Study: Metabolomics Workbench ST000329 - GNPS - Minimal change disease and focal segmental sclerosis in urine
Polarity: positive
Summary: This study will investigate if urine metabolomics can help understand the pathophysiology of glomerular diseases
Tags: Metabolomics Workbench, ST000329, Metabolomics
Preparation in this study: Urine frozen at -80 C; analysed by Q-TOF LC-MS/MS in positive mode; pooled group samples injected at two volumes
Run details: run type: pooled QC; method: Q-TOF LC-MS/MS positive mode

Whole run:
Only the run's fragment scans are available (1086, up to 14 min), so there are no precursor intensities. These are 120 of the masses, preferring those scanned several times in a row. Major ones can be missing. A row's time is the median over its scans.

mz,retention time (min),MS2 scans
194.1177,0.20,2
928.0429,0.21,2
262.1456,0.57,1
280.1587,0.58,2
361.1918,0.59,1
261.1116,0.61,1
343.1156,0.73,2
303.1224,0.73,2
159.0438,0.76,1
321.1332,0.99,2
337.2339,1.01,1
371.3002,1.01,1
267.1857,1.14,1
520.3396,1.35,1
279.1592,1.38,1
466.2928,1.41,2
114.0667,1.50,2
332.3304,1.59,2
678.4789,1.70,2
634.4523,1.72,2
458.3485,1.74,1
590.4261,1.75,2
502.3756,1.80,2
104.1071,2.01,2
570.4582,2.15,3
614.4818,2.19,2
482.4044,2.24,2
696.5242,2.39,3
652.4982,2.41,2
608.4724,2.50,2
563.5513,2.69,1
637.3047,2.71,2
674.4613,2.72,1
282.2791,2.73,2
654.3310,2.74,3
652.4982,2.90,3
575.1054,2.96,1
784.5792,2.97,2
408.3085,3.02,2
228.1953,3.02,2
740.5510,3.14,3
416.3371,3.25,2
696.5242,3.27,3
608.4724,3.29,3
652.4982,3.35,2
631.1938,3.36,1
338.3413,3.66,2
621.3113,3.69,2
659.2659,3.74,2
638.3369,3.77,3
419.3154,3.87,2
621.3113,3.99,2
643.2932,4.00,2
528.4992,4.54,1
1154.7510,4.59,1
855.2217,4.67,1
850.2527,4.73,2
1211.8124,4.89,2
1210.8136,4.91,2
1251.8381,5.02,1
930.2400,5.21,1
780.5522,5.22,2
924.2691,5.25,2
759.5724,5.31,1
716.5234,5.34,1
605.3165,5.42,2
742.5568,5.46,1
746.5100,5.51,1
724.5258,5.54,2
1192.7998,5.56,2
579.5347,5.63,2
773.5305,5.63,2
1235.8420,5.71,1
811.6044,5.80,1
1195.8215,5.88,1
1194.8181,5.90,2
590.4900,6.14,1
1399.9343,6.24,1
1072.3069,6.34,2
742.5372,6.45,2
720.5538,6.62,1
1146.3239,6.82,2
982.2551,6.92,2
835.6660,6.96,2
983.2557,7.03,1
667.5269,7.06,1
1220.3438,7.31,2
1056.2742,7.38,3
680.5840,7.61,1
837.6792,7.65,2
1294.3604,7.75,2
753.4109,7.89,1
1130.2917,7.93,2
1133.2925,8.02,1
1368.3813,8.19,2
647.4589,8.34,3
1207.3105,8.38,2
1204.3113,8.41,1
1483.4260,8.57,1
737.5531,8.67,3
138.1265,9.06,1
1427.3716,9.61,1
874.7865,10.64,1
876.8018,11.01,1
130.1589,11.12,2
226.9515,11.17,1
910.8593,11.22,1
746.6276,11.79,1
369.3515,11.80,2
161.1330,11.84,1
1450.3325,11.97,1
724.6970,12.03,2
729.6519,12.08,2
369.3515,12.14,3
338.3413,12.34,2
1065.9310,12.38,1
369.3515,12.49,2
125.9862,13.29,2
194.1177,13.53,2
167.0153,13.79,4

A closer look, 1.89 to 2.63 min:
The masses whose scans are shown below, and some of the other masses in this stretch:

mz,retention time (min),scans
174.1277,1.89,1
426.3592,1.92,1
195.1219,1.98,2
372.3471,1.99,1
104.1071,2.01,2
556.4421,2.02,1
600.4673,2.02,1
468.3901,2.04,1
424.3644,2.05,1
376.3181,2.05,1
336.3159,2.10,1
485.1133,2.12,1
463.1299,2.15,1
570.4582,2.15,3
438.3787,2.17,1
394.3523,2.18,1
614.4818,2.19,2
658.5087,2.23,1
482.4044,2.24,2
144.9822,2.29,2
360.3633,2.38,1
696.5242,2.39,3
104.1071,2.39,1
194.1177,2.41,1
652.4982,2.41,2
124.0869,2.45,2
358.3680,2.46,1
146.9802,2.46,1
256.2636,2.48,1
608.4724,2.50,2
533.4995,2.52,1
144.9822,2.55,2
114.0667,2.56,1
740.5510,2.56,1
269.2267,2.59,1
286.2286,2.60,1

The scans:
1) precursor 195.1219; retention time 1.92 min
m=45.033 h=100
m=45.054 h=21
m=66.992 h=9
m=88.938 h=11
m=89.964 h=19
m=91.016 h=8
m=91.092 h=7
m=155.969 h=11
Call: Candidate ion formulas, none certain: C8H19O5+, score 0.15. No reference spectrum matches.

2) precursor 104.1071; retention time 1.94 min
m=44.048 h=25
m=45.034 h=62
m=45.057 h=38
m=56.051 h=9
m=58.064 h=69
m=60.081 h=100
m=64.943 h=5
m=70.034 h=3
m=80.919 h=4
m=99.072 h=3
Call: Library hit: Choline; C5H14NO; [M]+; C(CO)[N+](C)(C)C.
Assigned peaks: 45.034 = C2H5O+ (loss of C3H9N); 58.064 = C3H8N+ dimethyliminium; 60.081 = C3H10N+ protonated trimethylamine

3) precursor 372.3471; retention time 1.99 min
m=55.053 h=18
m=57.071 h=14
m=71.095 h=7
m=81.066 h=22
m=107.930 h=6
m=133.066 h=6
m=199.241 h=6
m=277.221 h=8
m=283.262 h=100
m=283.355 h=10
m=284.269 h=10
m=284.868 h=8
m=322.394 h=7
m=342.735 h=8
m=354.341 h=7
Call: Composition C22H46NO3+; not identified further. Confidence 0.93.
Assigned peaks: 199.241 = C14H31+; 283.262 = C18H35O2+ (loss of C4H11NO)

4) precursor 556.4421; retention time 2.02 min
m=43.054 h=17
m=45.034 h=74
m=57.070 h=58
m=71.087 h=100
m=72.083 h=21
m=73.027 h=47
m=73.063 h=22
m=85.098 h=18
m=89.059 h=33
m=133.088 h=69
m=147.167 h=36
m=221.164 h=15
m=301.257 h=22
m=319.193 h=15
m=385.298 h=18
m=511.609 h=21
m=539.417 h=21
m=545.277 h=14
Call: Composition C28H62NO9+; not identified further.

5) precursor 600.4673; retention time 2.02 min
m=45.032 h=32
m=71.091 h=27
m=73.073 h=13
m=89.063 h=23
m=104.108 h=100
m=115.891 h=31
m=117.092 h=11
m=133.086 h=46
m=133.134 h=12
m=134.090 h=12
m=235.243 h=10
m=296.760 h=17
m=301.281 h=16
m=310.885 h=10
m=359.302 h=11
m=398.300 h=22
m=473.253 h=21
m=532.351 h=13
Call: Best ion formula, uncertain: C30H66NO10+. Some main peaks are unassigned, so the spectrum may be mixed.

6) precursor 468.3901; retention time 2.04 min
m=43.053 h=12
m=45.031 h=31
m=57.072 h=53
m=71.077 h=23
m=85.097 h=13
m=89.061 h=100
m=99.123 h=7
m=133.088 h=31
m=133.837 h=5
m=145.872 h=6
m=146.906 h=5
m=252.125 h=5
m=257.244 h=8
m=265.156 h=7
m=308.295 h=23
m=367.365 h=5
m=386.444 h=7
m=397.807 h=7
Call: Best ion formula, uncertain: C24H54NO7+. This scan alone may not settle the call. Some main peaks are unassigned, so the spectrum may be mixed.

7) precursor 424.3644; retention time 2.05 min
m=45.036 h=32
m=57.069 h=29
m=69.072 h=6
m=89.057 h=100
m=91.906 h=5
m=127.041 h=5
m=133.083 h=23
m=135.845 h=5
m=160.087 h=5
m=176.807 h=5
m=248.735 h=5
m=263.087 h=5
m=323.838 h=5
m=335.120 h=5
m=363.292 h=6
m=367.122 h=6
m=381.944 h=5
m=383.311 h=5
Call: Composition C22H50NO6+; not identified further. This scan alone may not settle the call. Some main peaks are unassigned, so the spectrum may be mixed.

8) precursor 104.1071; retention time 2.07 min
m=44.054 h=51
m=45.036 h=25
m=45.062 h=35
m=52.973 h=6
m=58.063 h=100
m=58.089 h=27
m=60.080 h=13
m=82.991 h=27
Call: Composition C5H14NO+; not identified further. This scan alone may not settle the call. Some main peaks are unassigned, so the spectrum may be mixed.

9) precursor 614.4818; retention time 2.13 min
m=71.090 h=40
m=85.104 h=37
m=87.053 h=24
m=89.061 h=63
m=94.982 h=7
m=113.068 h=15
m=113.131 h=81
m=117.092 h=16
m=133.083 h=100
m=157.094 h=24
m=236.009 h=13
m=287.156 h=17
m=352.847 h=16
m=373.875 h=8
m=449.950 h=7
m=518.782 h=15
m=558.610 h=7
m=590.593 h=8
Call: C31H68NO10+; most likely C31H64O10 as [M+NH4]+. No structure assigned. Some main peaks are unassigned, so the spectrum may be mixed.

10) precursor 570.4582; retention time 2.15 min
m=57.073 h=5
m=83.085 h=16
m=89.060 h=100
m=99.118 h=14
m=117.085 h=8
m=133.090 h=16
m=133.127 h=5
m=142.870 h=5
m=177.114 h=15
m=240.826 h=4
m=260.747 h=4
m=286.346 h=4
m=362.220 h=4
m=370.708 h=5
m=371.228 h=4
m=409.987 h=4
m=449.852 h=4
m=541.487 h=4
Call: Tentatively CCCCCCCCCCCCCOCCOCCOCCOCCOCCOCCOCCOCCO or a related isomer (C29H60O9, [M+NH4]+). Confidence 0.51.
Ranked candidates for C29H60O9 [M+NH4]+: CCCCCCCCCCCCCOCCOCCOCCOCCOCCOCCOCCOCCO (10%); something else (90%)
Assigned peaks: 83.085 = C6H11+; 89.060 = C4H9O2+; 177.114 = C11H15NO+•

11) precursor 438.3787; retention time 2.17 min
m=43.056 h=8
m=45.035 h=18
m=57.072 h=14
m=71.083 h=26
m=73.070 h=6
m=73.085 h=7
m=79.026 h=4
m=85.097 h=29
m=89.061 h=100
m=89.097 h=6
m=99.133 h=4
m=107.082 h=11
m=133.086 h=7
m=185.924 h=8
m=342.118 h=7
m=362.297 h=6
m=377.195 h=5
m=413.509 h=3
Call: Best ion formula, uncertain: C23H52NO6+. This scan alone may not settle the call.

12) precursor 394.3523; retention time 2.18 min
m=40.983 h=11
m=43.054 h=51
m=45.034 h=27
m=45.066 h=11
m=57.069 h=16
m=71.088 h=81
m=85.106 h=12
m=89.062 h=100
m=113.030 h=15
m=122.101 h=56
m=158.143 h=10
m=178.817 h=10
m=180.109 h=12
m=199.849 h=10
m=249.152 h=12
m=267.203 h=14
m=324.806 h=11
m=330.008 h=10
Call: Best ion formula, uncertain: C21H48NO5+. Some main peaks are unassigned, so the spectrum may be mixed.

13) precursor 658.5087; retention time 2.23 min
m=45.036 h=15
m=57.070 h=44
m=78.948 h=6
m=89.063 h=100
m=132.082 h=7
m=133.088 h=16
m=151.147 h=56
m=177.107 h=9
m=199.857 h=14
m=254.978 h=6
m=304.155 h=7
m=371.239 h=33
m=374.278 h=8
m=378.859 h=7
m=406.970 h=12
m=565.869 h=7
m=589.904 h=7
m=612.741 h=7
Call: C33H72NO11+; most likely C33H68O11 as [M+NH4]+. No structure assigned.

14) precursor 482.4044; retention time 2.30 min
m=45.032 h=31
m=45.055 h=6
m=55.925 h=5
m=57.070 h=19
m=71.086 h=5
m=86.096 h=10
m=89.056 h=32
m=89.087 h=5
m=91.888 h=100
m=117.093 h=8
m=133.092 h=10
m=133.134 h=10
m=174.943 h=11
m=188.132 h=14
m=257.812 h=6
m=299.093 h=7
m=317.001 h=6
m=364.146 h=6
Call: No confident formula. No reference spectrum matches.

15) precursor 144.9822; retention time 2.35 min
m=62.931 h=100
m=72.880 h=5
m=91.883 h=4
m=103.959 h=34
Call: Reads as inorganic or metal-containing ion. Confidence 0.65.

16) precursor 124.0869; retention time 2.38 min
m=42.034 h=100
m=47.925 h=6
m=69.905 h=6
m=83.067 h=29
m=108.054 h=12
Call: C6H10N3+; most likely C6H9N3 as [M+H]+. No structure assigned. Confidence 0.84.
Assigned peaks: 42.034 = C2H4N+ (loss of C4H6N2)

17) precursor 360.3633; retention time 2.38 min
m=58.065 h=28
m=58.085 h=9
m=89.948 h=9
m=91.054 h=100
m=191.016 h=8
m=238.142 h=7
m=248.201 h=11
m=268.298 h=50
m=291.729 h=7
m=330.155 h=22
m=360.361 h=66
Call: Cetalkonium, CCCCCCCCCCCCCCCC[N+](C)(C)Cc1ccccc1 or a close isomer (C25H46N, [M]+). Confidence 0.94.
Assigned peaks: 58.065 = C3H8N+; 91.054 = C7H7+; 268.298 = C18H38N+ (loss of C7H8); 360.361 = C25H46N+ precursor

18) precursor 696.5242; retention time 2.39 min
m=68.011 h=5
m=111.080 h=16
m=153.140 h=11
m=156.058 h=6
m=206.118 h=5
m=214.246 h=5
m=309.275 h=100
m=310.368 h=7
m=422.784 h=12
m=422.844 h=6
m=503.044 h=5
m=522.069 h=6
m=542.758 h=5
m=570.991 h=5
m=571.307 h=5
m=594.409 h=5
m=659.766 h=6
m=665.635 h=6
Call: Best ion formula, uncertain: C36H74NO11+. Some main peaks are unassigned, so the spectrum may be mixed.

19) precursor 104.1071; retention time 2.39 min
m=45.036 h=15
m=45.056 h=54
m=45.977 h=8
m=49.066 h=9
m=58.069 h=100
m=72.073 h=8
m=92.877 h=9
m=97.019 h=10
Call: Composition C5H14NO+; not identified further. Some main peaks are unassigned, so the spectrum may be mixed.

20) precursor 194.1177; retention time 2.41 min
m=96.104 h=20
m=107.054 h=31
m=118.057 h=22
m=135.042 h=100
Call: Composition C11H16NO2+; not identified further. Some main peaks are unassigned, so the spectrum may be mixed.

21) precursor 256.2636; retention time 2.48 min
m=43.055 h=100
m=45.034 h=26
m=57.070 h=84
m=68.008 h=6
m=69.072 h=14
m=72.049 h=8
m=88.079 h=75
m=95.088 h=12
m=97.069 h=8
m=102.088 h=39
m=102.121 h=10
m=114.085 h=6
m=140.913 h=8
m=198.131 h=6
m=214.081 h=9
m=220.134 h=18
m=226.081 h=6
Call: Composition C16H34NO+; not identified further.

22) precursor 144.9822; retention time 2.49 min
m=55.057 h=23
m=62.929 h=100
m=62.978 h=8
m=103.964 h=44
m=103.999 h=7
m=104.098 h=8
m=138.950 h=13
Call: Reads as inorganic or metal-containing ion. Confidence 0.65.

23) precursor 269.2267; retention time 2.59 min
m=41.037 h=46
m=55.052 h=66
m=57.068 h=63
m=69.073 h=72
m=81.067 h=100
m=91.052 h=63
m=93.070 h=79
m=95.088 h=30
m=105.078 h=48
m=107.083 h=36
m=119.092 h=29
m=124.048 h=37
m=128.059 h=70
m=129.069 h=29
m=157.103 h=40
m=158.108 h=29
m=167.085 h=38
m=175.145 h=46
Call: Best ion formula, uncertain: C20H29+. This scan alone may not settle the call. Some main peaks are unassigned, so the spectrum may be mixed.

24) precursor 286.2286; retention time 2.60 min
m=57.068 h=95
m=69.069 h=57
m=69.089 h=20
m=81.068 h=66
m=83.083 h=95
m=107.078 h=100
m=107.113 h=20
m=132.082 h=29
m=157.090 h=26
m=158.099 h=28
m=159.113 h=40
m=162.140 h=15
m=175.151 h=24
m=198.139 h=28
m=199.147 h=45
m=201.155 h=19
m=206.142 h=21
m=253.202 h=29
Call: No confident formula. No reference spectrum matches.

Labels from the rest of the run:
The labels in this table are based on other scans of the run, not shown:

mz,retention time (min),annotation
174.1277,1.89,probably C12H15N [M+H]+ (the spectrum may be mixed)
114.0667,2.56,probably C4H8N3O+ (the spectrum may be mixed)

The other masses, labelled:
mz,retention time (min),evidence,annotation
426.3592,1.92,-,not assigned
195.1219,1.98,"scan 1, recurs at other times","not assigned (perhaps background, or a peak's tail)"
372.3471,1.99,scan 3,C22H46NO3+
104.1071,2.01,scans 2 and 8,"putatively Choline, C5H14NO [M]+"
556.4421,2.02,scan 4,probably C28H62NO9+
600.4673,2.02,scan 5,tentatively C30H66NO10+ (the spectrum may be mixed)
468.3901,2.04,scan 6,tentatively C24H54NO7+ (the spectrum may be mixed)
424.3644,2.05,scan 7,probably C22H50NO6+ (the spectrum may be mixed)
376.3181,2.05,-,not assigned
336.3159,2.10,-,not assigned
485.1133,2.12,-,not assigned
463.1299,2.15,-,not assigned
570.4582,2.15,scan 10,"tentatively CCCCCCCCCCCCCOCCOCCOCCOCCOCCOCCOCCOCCO or an isomer, C29H60O9 [M+NH4]+, usually a lab contaminant"
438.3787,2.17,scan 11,tentatively C23H52NO6+
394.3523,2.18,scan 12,tentatively C21H48NO5+ (the spectrum may be mixed)
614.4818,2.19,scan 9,probably C31H64O10 [M+NH4]+ (the spectrum may be mixed)
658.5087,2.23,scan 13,probably C33H68O11 [M+NH4]+
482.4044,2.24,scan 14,not assigned
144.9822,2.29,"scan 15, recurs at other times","probably an inorganic or metal-containing ion (perhaps background, or a peak's tail)"
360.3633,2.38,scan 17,"Cetalkonium or an isomer, C25H46N [M]+, usually a lab contaminant"
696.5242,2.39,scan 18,tentatively C36H74NO11+ (the spectrum may be mixed)
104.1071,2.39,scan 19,probably C5H14NO+ (the spectrum may be mixed)
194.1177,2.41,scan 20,probably C11H16NO2+ (the spectrum may be mixed)
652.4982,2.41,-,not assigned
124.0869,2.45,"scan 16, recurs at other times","probably C6H9N3 [M+H]+ (perhaps background, or a peak's tail)"
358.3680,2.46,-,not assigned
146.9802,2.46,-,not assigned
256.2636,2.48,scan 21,probably C16H34NO+
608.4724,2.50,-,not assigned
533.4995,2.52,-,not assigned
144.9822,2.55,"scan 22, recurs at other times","probably an inorganic or metal-containing ion (perhaps background, or a peak's tail)"
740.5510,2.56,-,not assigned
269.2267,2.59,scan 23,tentatively C20H29+ (the spectrum may be mixed)
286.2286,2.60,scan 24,not assigned